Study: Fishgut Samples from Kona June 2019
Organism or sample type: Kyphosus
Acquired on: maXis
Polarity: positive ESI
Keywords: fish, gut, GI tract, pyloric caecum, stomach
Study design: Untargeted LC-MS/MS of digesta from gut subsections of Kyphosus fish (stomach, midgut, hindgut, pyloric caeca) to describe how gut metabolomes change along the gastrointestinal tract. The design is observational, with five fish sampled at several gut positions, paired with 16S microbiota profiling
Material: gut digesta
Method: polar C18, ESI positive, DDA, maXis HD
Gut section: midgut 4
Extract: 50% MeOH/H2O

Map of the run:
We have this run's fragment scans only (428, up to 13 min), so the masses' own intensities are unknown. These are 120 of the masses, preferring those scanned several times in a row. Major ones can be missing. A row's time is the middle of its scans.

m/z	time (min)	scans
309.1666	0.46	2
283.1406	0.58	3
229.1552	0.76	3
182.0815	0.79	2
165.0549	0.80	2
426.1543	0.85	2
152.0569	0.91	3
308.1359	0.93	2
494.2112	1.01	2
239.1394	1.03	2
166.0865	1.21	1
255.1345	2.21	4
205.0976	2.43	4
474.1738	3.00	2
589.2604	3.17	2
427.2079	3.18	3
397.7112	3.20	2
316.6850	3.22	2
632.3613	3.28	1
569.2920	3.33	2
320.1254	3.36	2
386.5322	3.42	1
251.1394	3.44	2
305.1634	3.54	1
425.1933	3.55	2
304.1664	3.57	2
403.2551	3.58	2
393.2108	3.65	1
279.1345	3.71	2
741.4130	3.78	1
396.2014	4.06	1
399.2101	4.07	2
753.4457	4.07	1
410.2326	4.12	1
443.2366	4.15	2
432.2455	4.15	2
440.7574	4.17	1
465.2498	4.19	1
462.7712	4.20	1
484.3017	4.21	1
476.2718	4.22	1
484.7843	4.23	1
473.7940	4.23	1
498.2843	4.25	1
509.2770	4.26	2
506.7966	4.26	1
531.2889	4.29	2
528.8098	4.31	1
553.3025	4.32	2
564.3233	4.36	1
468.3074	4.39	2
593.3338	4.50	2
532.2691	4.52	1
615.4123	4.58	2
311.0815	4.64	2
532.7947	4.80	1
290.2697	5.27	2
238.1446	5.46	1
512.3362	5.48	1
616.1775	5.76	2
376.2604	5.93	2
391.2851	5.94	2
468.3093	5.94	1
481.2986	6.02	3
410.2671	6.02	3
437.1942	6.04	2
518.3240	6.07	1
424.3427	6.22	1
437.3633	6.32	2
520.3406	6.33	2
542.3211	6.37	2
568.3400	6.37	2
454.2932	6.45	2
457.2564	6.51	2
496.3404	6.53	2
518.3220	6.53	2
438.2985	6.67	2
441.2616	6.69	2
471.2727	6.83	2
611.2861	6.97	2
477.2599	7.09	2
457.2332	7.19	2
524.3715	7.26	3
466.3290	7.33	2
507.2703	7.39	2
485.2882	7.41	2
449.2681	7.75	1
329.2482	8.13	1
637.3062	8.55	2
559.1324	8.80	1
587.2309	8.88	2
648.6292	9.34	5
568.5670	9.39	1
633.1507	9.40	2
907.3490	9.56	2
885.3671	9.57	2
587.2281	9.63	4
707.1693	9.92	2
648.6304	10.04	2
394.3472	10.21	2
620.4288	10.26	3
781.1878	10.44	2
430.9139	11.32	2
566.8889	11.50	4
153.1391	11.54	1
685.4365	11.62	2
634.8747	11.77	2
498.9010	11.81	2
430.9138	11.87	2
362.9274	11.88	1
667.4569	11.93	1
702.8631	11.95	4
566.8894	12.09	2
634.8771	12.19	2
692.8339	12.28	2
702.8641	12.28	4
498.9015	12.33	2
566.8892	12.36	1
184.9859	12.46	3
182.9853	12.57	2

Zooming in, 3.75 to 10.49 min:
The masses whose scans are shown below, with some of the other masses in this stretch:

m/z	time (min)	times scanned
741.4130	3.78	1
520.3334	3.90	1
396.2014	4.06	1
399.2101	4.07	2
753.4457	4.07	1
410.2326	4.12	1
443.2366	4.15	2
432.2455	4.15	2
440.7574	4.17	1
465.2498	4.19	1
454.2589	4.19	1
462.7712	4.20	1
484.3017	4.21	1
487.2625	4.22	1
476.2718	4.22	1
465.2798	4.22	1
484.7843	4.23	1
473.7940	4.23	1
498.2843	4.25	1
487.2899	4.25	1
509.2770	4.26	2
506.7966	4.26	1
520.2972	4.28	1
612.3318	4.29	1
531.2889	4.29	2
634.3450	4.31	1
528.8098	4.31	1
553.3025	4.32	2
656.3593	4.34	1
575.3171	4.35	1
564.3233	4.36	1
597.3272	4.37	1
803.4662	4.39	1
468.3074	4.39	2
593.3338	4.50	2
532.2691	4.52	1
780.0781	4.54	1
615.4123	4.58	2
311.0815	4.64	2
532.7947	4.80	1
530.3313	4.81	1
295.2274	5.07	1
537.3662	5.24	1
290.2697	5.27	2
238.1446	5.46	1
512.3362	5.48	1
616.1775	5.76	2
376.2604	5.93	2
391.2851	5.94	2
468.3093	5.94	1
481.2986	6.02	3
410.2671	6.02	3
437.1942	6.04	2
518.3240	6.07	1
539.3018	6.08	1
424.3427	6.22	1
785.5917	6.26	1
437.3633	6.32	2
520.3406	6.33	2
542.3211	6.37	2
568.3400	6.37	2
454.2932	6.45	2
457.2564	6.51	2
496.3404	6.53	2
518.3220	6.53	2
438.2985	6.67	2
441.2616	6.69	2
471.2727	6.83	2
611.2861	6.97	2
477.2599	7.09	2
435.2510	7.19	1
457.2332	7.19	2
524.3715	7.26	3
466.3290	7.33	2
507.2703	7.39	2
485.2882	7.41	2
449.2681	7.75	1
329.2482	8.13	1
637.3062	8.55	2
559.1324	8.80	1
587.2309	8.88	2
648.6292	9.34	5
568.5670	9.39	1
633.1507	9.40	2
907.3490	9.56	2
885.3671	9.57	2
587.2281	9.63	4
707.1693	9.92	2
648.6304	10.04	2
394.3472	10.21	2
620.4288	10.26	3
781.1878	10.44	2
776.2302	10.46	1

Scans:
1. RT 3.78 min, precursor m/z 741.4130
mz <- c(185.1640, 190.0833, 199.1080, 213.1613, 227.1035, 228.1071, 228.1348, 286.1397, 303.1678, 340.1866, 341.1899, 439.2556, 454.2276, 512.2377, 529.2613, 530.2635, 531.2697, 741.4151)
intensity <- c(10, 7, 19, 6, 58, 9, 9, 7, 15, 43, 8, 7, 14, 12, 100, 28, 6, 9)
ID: Ion C33H57N8O11+, likely [M+H]+ of C33H56N8O11; structure open. Confidence 0.87. Class: Polypeptides.
Fragment ions:
  199.1080 C9H15N2O3+
  228.1348 C10H18N3O3+
  286.1397 C12H20N3O5+
  340.1866 C16H26N3O5+
  512.2377 C22H34N5O9+
  741.4151 C33H57N8O11+ (precursor)

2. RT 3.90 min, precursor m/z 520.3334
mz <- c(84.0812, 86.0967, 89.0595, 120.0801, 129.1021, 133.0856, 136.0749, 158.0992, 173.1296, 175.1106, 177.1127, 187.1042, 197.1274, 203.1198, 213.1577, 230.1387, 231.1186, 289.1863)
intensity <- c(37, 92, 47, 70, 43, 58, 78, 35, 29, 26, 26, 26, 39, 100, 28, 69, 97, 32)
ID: Ion formula C22H50NO12+; adduct and structure open. A better scan would help confirm this.

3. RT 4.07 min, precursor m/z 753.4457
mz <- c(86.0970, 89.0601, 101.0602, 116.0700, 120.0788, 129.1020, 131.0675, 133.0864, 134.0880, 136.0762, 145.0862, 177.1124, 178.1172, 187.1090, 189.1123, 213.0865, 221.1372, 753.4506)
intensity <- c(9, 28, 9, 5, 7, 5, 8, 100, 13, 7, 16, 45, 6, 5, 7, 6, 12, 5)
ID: Low-mass fragments fit 145.0862 C7H13O3+, 136.0762 C8H10NO+, 133.0864 C6H13O3+, 116.0700 C5H10NO2+, 101.0602 C5H9O2+, 89.0601 C4H9O2+, 86.0970 C5H12N+. No confident formula. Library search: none.

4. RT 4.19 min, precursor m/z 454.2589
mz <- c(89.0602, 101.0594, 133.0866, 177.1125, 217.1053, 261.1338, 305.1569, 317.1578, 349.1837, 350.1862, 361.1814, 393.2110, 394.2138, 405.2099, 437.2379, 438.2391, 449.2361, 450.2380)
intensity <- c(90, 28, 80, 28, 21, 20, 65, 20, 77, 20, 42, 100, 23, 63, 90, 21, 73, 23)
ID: Low-mass fragments fit 133.0866 C6H13O3+, 89.0602 C4H9O2+. No confident formula. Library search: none.

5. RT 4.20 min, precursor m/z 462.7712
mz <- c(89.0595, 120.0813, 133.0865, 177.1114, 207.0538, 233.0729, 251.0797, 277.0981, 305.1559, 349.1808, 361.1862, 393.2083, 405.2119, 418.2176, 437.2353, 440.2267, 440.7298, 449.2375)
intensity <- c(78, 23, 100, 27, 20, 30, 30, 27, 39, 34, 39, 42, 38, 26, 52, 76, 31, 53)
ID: Low-mass fragments fit 133.0865 C6H13O3+, 120.0813 C8H10N+, 89.0595 C4H9O2+. No confident formula. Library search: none.

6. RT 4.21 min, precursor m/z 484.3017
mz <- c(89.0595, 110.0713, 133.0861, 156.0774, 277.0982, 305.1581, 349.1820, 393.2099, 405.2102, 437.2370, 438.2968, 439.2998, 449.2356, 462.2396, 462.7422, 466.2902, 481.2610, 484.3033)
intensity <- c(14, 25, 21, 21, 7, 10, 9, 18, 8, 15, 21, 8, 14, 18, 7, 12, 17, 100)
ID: Ion formula probably C24H42N3O7+. The call may need more than this one scan. Confidence 0.51.
Fragment ions:
  110.0713 C5H8N3+
  156.0774 C6H10N3O2+
  438.2968 C23H40N3O5+ (loss of CH2O2)
  466.2902 C24H40N3O6+ (loss of H2O)
  484.3033 C24H42N3O7+ (precursor)

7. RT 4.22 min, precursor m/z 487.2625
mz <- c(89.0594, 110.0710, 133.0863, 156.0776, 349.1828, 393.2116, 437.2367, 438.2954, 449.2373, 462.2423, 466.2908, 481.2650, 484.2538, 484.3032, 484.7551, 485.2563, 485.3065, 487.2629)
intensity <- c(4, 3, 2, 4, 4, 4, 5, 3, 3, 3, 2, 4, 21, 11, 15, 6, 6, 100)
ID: Low-mass fragments fit 133.0863 C6H13O3+, 110.0710 C5H8N3+, 89.0594 C4H9O2+. No confident formula. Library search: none.

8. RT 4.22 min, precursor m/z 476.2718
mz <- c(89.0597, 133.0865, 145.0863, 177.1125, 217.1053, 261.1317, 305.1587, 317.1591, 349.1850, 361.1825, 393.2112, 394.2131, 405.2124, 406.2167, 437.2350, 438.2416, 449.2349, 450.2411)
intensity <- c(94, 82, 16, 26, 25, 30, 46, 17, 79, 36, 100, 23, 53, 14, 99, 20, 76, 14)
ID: Ion formula probably C20H38N5O8+. The call may need more than this one scan. Confidence 0.56.
Fragment ions:
  89.0597 C4H9O2+
  133.0865 C6H13O3+
  145.0863 C7H13O3+
  177.1125 C8H17O4+
  317.1591 C15H25O7+
  405.2124 C20H29N4O5+

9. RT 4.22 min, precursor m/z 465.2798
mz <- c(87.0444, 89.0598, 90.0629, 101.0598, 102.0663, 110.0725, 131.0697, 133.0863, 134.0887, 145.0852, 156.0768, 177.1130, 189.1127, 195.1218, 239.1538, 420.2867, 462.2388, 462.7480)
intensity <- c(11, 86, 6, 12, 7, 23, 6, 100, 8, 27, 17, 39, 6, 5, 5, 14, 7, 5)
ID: Low-mass fragments fit 156.0768 C6H10N3O2+, 133.0863 C6H13O3+, 102.0663 C3H8N3O+, 101.0598 C5H9O2+, 89.0598 C4H9O2+, 87.0444 C4H7O2+. No confident formula. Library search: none.

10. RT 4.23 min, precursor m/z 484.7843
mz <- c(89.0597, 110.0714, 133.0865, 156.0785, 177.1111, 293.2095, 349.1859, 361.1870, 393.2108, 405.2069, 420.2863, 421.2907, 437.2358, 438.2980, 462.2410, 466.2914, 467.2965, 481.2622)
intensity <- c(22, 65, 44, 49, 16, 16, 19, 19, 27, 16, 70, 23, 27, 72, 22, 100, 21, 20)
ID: Low-mass fragments fit 133.0865 C6H13O3+, 110.0714 C5H8N3+, 89.0597 C4H9O2+. No confident formula. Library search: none.

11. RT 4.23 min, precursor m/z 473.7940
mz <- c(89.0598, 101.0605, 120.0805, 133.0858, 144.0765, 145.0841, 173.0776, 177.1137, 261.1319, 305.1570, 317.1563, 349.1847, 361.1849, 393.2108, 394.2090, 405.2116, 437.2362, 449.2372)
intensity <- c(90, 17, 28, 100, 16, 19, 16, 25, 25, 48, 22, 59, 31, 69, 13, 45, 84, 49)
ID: Low-mass fragments fit 144.0765 C5H10N3O2+, 120.0805 C8H10N+, 101.0605 C5H9O2+, 89.0598 C4H9O2+. No confident formula. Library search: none.

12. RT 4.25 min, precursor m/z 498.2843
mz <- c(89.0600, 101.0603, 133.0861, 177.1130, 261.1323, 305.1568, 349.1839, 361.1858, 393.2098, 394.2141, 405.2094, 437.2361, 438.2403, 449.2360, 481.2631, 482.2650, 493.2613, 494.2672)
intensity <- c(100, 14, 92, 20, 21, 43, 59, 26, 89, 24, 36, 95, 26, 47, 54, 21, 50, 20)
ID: Low-mass fragments fit 133.0861 C6H13O3+, 101.0603 C5H9O2+, 89.0600 C4H9O2+. No confident formula. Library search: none.

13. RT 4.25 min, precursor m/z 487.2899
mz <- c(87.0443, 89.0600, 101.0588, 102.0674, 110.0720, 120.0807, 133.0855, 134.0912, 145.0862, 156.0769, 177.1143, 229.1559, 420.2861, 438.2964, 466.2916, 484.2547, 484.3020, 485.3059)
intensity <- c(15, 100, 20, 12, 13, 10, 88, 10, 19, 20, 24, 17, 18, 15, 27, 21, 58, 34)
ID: Low-mass fragments fit 156.0769 C6H10N3O2+, 145.0862 C7H13O3+, 120.0807 C8H10N+, 89.0600 C4H9O2+, 87.0443 C4H7O2+. No confident formula. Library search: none.

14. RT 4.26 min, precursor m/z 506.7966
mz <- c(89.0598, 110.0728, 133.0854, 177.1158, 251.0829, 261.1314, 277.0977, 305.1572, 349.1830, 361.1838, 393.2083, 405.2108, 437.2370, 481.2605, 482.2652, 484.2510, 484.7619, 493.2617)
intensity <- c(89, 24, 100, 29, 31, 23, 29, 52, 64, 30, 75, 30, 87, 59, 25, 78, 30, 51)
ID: Low-mass fragments fit 89.0598 C4H9O2+. No confident formula. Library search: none.

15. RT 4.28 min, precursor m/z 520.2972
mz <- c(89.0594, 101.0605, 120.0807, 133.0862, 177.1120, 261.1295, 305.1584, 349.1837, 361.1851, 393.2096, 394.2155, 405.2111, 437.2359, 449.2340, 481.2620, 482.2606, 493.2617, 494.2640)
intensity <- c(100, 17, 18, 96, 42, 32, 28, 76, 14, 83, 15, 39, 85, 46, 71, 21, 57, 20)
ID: Low-mass fragments fit 133.0862 C6H13O3+, 120.0807 C8H10N+, 101.0605 C5H9O2+, 89.0594 C4H9O2+. No confident formula. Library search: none.

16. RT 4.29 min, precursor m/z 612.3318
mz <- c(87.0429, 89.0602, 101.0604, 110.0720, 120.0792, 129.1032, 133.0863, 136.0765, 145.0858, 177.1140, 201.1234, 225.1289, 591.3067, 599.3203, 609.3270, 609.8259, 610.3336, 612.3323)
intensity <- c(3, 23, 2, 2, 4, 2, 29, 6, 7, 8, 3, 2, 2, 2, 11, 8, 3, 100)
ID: Low-mass fragments fit 136.0765 C8H10NO+, 133.0863 C6H13O3+, 129.1032 C6H13N2O+, 101.0604 C5H9O2+, 89.0602 C4H9O2+. No confident formula. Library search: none.

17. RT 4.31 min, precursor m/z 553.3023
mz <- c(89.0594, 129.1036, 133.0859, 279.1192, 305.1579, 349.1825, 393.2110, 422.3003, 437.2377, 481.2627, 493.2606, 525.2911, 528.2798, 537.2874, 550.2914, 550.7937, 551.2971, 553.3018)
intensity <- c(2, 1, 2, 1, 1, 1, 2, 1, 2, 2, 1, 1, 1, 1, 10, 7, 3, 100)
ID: Low-mass fragments fit 89.0594 C4H9O2+. No confident formula. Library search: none.

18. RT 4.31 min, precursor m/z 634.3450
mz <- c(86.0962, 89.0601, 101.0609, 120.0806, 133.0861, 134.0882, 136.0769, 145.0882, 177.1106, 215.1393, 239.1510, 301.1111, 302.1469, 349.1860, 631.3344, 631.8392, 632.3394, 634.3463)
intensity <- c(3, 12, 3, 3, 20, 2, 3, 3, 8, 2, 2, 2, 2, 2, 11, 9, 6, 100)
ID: Ion formula probably C30H52NO13+. Confidence 0.54.
Structure candidates for C30H51NO13 [M+H]+, most likely first:
  COC(=O)CCOCCOCCOCCOCCOCCOCCOCCOCCOCCOc1ccc(NC(C)=O)cc1 (0.10)
  something else (0.90)
Fragment ions:
  86.0962 C5H12N+
  89.0601 C4H9O2+
  120.0806 C8H10N+
  133.0861 C6H13O3+
  136.0769 C8H10NO+
  145.0882 C10H11N+•
  239.1510 C13H21NO3+•
  349.1860 C16H29O8+

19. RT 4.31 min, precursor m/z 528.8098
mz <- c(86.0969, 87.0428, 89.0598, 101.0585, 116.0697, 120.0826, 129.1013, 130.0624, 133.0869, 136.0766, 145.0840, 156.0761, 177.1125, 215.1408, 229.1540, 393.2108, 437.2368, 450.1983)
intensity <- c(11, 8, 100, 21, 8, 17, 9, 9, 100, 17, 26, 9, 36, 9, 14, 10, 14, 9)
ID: Low-mass fragments fit 136.0766 C8H10NO+, 133.0869 C6H13O3+, 89.0598 C4H9O2+, 86.0969 C5H12N+. No confident formula. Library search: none.

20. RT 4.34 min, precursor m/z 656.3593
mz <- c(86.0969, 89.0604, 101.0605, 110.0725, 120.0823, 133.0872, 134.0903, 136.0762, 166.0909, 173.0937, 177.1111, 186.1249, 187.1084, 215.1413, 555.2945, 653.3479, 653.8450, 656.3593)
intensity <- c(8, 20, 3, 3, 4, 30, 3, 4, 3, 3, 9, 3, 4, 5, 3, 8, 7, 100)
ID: Low-mass fragments fit 136.0762 C8H10NO+, 101.0605 C5H9O2+, 89.0604 C4H9O2+, 86.0969 C5H12N+. No confident formula. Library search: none.

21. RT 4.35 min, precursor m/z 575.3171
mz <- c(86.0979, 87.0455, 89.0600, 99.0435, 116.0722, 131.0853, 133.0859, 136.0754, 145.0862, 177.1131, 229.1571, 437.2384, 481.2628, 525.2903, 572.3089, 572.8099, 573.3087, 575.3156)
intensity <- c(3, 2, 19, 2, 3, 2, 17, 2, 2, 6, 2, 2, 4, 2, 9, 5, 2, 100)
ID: Low-mass fragments fit 145.0862 C7H13O3+, 131.0853 C10H11+, 89.0600 C4H9O2+. No confident formula. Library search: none.

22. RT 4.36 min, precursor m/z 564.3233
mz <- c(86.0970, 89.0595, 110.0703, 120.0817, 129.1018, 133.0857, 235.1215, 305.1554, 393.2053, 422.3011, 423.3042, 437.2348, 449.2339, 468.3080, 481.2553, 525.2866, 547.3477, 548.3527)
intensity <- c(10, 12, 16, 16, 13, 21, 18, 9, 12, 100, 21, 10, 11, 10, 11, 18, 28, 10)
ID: Low-mass fragments fit 120.0817 C8H10N+, 89.0595 C4H9O2+, 86.0970 C5H12N+. No confident formula. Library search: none.

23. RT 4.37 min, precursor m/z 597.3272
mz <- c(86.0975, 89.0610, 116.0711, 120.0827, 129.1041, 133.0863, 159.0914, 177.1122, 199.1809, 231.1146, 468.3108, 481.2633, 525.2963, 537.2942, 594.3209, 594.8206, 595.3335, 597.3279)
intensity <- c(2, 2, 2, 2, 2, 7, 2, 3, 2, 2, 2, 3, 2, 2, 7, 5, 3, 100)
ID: Low-mass fragments fit 159.0914 C10H11N2+, 133.0863 C6H13O3+, 116.0711 C5H10NO2+. No confident formula. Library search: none.

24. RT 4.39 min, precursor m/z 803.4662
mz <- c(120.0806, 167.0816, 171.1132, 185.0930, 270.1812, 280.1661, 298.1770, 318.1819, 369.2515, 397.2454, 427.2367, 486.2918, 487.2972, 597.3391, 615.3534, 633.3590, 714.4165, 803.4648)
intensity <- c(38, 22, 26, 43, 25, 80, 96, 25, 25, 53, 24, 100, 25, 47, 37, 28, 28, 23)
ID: Low-mass fragments fit 171.1132 C8H15N2O2+, 120.0806 C8H10N+. No confident formula. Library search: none.

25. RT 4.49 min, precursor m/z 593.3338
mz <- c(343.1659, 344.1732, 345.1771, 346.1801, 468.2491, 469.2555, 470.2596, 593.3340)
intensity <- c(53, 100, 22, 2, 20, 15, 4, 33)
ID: Ion C33H45N4O6+, likely [M+H]+ of C33H44N4O6; structure open. Confidence 0.74. Class: Tetrapyrroles and derivatives.
Structure candidates for C33H44N4O6 [M+H]+, most likely first:
  CCC1=C(C)C(Cc2[nH]c(C=C3N=C(CC4NC(=O)C(C)C4CC)C(C)=C3CCC(=O)O)c(CCC(=O)O)c2C)NC1=O (in silico) (0.16)
  something else (0.84)
Fragment ions:
  343.1659 C19H23N2O4+
  344.1732 C19H24N2O4+•
  468.2491 C26H34N3O5+
  469.2555 C26H35N3O5+•
  593.3340 C33H45N4O6+ (precursor)

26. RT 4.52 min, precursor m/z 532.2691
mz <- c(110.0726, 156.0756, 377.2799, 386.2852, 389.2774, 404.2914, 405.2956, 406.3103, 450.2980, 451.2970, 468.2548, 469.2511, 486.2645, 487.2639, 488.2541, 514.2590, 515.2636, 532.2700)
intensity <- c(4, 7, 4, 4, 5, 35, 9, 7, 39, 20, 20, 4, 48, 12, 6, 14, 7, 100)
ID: Losses from the precursor: H2O to 514.2590, CH2O2 to 486.2645, CH2O2 + H2O to 468.2548. No confident formula. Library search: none.

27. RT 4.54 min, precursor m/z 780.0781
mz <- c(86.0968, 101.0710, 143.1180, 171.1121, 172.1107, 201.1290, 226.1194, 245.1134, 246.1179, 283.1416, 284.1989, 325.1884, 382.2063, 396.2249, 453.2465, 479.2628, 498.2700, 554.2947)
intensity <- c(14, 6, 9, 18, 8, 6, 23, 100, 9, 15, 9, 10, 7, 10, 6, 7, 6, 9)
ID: Low-mass fragments fit 101.0710 C4H9N2O+, 86.0968 C5H12N+. No confident formula. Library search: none.

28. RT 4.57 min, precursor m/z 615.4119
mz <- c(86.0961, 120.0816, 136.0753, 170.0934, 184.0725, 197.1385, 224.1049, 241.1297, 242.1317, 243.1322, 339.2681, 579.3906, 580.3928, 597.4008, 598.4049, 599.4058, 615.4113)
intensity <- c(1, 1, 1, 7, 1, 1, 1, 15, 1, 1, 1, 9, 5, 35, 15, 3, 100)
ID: Tentatively CC(CCC(=O)O)C1CCC2C3C(O)CC4CC(NCCC(=O)NC(Cc5cncn5C)C(=O)O)CCC4(C)C3CCC12C (C34H54N4O6, [M+H]+). Confidence 0.54. Class: Steroids and steroid derivatives.
Structure candidates for C34H54N4O6 [M+H]+, most likely first:
  CC(CCC(=O)O)C1CCC2C3C(O)CC4CC(NCCC(=O)NC(Cc5cncn5C)C(=O)O)CCC4(C)C3CCC12C (0.54)
  CC(CCC(=O)NCCC(=O)NC(Cc1cncn1C)C(=O)O)C1CCC2C3CCC4CC(O)CCC4(C)C3CC(O)C12C (in silico) (0.06)
  something else (0.40)
Fragment ions:
  170.0934 C7H12N3O2+
  241.1297 C10H17N4O3+
  579.3906 C34H51N4O4+ (loss of 2 H2O)
  597.4008 C34H53N4O5+ (loss of H2O)
  615.4113 C34H55N4O6+ (precursor)

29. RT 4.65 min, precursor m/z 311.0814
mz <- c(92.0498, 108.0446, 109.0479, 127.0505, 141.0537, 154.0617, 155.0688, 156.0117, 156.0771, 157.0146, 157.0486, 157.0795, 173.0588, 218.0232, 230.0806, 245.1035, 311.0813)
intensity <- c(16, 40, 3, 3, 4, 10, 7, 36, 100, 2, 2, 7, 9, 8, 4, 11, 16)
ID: Likely Sulfadimethoxine, COc1cc(NS(=O)(=O)c2ccc(N)cc2)nc(OC)n1 (C12H14N4O4S, [M+H]+). Confidence 0.79. Class: Benzene and substituted derivatives.
Structure candidates for C12H14N4O4S [M+H]+, most likely first:
  Sulfadimethoxine, COc1cc(NS(=O)(=O)c2ccc(N)cc2)nc(OC)n1 (0.79)
  sulphamoprine, COc1cc(OC)nc(NS(=O)(=O)c2ccc(N)cc2)n1 (0.09)
  Sulfadoxine, COc1ncnc(NS(=O)(=O)c2ccc(N)cc2)c1OC (0.05)
  something else (0.07)
Fragment ions:
  92.0498 C6H6N+
  108.0446 C6H6NO+
  154.0617 C6H8N3O2+
  156.0117 C6H6NO2S+
  156.0771 C6H10N3O2+
  218.0232 C6H8N3O4S+ (loss of C6H7N)
  245.1035 C12H13N4O2+ (loss of H2O2S)
  311.0813 C12H15N4O4S+ (precursor)

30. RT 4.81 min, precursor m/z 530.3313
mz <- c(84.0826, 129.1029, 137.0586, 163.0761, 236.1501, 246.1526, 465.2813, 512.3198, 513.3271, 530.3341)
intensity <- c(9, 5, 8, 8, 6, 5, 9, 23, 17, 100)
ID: Losses from the precursor: H2O to 512.3198. Low-mass fragments fit 129.1029 C6H13N2O+. No confident formula. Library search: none.

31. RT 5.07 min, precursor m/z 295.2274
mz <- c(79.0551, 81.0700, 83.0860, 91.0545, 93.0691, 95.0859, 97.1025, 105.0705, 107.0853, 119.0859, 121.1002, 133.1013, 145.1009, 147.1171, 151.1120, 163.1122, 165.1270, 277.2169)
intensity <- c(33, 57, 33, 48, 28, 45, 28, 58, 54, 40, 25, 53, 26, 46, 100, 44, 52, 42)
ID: Tentatively the lipid FA 18:3;O (C18H30O3, [M+H]+). Confidence 0.53.
Fragment ions:
  79.0551 C6H7+
  81.0700 C6H9+
  83.0860 C6H11+
  91.0545 C7H7+
  93.0691 C7H9+
  95.0859 C7H11+
  105.0705 C8H9+
  107.0853 C8H11+
  119.0859 C9H11+
  133.1013 C10H13+
  145.1009 C11H13+
  147.1171 C11H15+
  151.1120 C10H15O+
  163.1122 C11H15O+
  165.1270 C11H17O+
  277.2169 C18H29O2+ (loss of H2O)

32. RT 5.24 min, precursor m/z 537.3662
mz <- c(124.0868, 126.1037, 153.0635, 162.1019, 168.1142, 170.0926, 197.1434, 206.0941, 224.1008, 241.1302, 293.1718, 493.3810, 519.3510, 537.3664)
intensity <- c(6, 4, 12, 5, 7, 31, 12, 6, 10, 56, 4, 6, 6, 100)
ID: Low-mass fragments fit 170.0926 C7H12N3O2+, 124.0868 C6H10N3+. No confident formula. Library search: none.

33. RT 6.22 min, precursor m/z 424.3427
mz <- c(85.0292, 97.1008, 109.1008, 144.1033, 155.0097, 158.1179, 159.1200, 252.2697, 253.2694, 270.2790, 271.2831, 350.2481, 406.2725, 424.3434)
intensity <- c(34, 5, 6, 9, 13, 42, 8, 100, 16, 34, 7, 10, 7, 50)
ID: Ion formula probably C25H46NO4+. Confidence 0.76.
Fragment ions:
  85.0292 C4H5O2+
  97.1008 C7H13+
  109.1008 C8H13+
  158.1179 C8H16NO2+
  252.2697 C17H34N+
  270.2790 C17H36NO+
  424.3434 C25H46NO4+ (precursor)

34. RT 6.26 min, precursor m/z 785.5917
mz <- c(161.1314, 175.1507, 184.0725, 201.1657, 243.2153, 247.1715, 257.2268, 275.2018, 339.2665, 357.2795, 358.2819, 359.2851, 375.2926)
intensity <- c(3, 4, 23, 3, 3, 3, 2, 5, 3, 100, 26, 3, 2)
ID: Ion formula C48H81O8+; adduct and structure open. A better scan would help confirm this. Confidence 0.98.
Fragment ions:
  275.2018 C18H27O2+
  357.2795 C24H37O2+

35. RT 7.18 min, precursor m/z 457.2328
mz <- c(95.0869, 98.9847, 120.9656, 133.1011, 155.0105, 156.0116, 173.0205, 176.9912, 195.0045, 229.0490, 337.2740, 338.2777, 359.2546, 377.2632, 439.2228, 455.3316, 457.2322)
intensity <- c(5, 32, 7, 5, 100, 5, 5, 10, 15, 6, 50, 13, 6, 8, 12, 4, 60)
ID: Probably LPA 18:2, C21H39O7P, as [M+Na]+. Confidence 0.84.
Fragment ions:
  133.1011 C10H13+
  359.2546 C21H36NaO3+ (loss of H3PO4)
  439.2228 C21H37NaO6P+ (loss of H2O)
  457.2322 C21H39NaO7P+ (precursor)

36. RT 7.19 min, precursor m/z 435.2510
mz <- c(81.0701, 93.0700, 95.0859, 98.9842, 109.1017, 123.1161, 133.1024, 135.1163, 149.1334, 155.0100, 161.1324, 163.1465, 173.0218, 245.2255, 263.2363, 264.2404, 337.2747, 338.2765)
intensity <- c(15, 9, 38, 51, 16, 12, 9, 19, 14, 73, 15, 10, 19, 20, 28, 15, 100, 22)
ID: Appears at about the same time as scan 35, and together they fit one molecule, C21H39O7P, as [M+Na]+ there and [M+H]+ here. Tentatively the lipid LPA 18:2 (C21H39O7P, [M+H]+). Confidence 0.58.
Fragment ions:
  81.0701 C6H9+
  93.0700 C7H9+
  95.0859 C7H11+
  98.9842 H4O4P+
  109.1017 C8H13+
  123.1161 C9H15+
  135.1163 C10H15+
  149.1334 C11H17+
  155.0100 C3H8O5P+
  161.1324 C12H17+
  173.0218 C3H10O6P+
  263.2363 C18H31O+
  337.2747 C21H37O3+ (loss of H3PO4)

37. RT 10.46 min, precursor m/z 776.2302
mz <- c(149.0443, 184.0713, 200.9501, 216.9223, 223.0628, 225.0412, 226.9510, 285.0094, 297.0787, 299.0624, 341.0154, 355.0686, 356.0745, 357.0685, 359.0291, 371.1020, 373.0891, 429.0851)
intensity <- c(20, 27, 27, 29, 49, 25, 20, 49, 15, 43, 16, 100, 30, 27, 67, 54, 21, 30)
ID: Likely siloxane background ion. Confidence 0.95.

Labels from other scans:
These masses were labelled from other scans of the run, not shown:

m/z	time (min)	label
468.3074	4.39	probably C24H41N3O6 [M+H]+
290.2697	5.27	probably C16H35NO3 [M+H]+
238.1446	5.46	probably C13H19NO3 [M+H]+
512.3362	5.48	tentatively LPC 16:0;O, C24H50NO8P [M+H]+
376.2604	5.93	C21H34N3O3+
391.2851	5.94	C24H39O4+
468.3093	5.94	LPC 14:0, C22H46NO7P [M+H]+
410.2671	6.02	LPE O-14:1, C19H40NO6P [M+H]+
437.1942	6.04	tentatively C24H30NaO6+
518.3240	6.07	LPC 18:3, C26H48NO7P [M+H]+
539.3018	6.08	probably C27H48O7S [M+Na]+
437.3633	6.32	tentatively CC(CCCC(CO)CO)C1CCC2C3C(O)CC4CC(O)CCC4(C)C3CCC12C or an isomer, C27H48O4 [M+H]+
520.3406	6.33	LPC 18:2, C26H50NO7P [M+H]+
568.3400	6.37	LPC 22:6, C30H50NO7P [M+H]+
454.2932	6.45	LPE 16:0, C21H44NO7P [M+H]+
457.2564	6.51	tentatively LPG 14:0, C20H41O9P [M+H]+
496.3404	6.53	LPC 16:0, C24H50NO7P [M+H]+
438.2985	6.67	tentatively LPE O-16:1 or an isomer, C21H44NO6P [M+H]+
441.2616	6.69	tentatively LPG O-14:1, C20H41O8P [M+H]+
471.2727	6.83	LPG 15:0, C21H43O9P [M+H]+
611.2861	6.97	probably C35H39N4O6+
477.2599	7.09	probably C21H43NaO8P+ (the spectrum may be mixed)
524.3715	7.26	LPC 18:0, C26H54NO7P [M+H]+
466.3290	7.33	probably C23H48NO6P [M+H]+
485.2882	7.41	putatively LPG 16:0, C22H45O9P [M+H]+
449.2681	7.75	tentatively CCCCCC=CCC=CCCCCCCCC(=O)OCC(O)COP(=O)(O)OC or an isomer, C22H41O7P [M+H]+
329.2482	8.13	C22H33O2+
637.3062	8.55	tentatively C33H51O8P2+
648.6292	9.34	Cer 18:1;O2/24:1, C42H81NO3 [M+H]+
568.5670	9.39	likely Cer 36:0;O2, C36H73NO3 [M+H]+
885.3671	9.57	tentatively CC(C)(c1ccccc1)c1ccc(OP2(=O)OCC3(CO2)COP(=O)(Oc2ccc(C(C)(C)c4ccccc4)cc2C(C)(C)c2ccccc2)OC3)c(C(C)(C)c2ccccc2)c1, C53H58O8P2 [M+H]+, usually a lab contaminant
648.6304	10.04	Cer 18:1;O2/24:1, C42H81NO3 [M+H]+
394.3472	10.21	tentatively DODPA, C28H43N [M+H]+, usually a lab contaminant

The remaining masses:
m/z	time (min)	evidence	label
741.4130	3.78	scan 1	probably C33H56N8O11 [M+H]+
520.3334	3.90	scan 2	probably C22H50NO12+
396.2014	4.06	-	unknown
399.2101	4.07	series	likely a PEG-type polymer or detergent, in a series with steps of C2H4O
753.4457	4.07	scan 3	unknown
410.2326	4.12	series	likely a PEG-type polymer or detergent, in a series with steps of C2H4O
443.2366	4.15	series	likely a PEG-type polymer or detergent, in a series with steps of C2H4O
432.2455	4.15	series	likely a PEG-type polymer or detergent, in a series with steps of C2H4O
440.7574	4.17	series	likely a PEG-type polymer or detergent, in a series with steps of C2H4O
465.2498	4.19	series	likely a PEG-type polymer or detergent, in a series with steps of C2H4O
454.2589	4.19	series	likely a PEG-type polymer or detergent, in a series with steps of C2H4O
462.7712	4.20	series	likely a PEG-type polymer or detergent, in a series with steps of C2H4O
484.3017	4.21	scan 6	tentatively C24H42N3O7+
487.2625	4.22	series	likely a PEG-type polymer or detergent, in a series with steps of C2H4O
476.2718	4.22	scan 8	tentatively C20H38N5O8+
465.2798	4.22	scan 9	unknown
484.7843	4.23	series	likely a PEG-type polymer or detergent, in a series with steps of C2H4O
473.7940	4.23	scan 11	unknown
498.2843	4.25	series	likely a PEG-type polymer or detergent, in a series with steps of C2H4O
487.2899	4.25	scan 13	unknown
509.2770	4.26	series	likely a PEG-type polymer or detergent, in a series with steps of C2H4O
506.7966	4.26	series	likely a PEG-type polymer or detergent, in a series with steps of C2H4O
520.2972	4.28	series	likely a PEG-type polymer or detergent, in a series with steps of C2H4O
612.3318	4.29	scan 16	unknown
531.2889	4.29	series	likely a PEG-type polymer or detergent, in a series with steps of C2H4O
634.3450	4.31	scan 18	tentatively C30H52NO13+
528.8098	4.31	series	likely a PEG-type polymer or detergent, in a series with steps of C2H4O
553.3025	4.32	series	likely a PEG-type polymer or detergent, in a series with steps of C2H4O
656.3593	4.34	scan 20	unknown
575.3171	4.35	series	likely a PEG-type polymer or detergent, in a series with steps of C2H4O
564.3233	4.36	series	likely a PEG-type polymer or detergent, in a series with steps of C2H4O
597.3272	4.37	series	likely a PEG-type polymer or detergent, in a series with steps of C2H4O
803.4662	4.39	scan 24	unknown
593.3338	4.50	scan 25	probably C33H44N4O6 [M+H]+
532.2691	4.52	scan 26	unknown
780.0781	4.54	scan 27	unknown
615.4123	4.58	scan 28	tentatively CC(CCC(=O)O)C1CCC2C3C(O)CC4CC(NCCC(=O)NC(Cc5cncn5C)C(=O)O)CCC4(C)C3CCC12C, C34H54N4O6 [M+H]+
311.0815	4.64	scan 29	likely Sulfadimethoxine, C12H14N4O4S [M+H]+, often an added standard
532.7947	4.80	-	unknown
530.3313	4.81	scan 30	unknown
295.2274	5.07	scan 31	tentatively FA 18:3;O, C18H30O3 [M+H]+
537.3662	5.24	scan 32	unknown
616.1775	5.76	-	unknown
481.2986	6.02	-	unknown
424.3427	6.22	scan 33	tentatively C25H46NO4+
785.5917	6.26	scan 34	probably C48H81O8+
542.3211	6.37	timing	probably [M+Na]+ of the molecule that gives 520.3406 (LPC 18:2)
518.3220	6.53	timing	probably [M+Na]+ of the molecule that gives 496.3404 (LPC 16:0)
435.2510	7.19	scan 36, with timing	probably [M+H]+ of the molecule that gives 457.2332 (likely LPA 18:2)
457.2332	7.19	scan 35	likely LPA 18:2, C21H39O7P [M+Na]+
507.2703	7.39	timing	probably [M+Na]+ of the molecule that gives 485.2882 (putatively LPG 16:0)
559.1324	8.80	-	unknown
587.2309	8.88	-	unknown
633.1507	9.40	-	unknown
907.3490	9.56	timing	probably [M+Na]+ of the molecule that gives 885.3671 (C53H58O8P2), usually a lab contaminant
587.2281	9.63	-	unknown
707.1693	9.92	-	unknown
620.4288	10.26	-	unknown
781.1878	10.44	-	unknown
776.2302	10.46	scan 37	probably a siloxane background ion

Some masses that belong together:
- At 6.33 min, 2 masses probably come from one molecule, LPC 18:2 (C26H50NO7P): 520.3406 [M+H]+ and 542.3211 [M+Na]+.
- At 6.53 min, 2 masses probably come from one molecule, LPC 16:0 (C24H50NO7P): 496.3404 [M+H]+ and 518.3220 [M+Na]+.
- At 7.19 min, 2 masses probably come from one molecule, likely LPA 18:2 (C21H39O7P): 457.2332 [M+Na]+ and 435.2510 [M+H]+.
- At 7.41 min, 2 masses probably come from one molecule, putatively LPG 16:0 (C22H45O9P): 485.2882 [M+H]+ and 507.2703 [M+Na]+.
- At 9.57 min, 2 masses probably come from one molecule, tentatively CC(C)(c1ccccc1)c1ccc(OP2(=O)OCC3(CO2)COP(=O)(Oc2ccc(C(C)(C)c4ccccc4)cc2C(C)(C)c2ccccc2)OC3)c(C(C)(C)c2ccccc2)c1 (C53H58O8P2), usually a lab contaminant: 885.3671 [M+H]+ and 907.3490 [M+Na]+.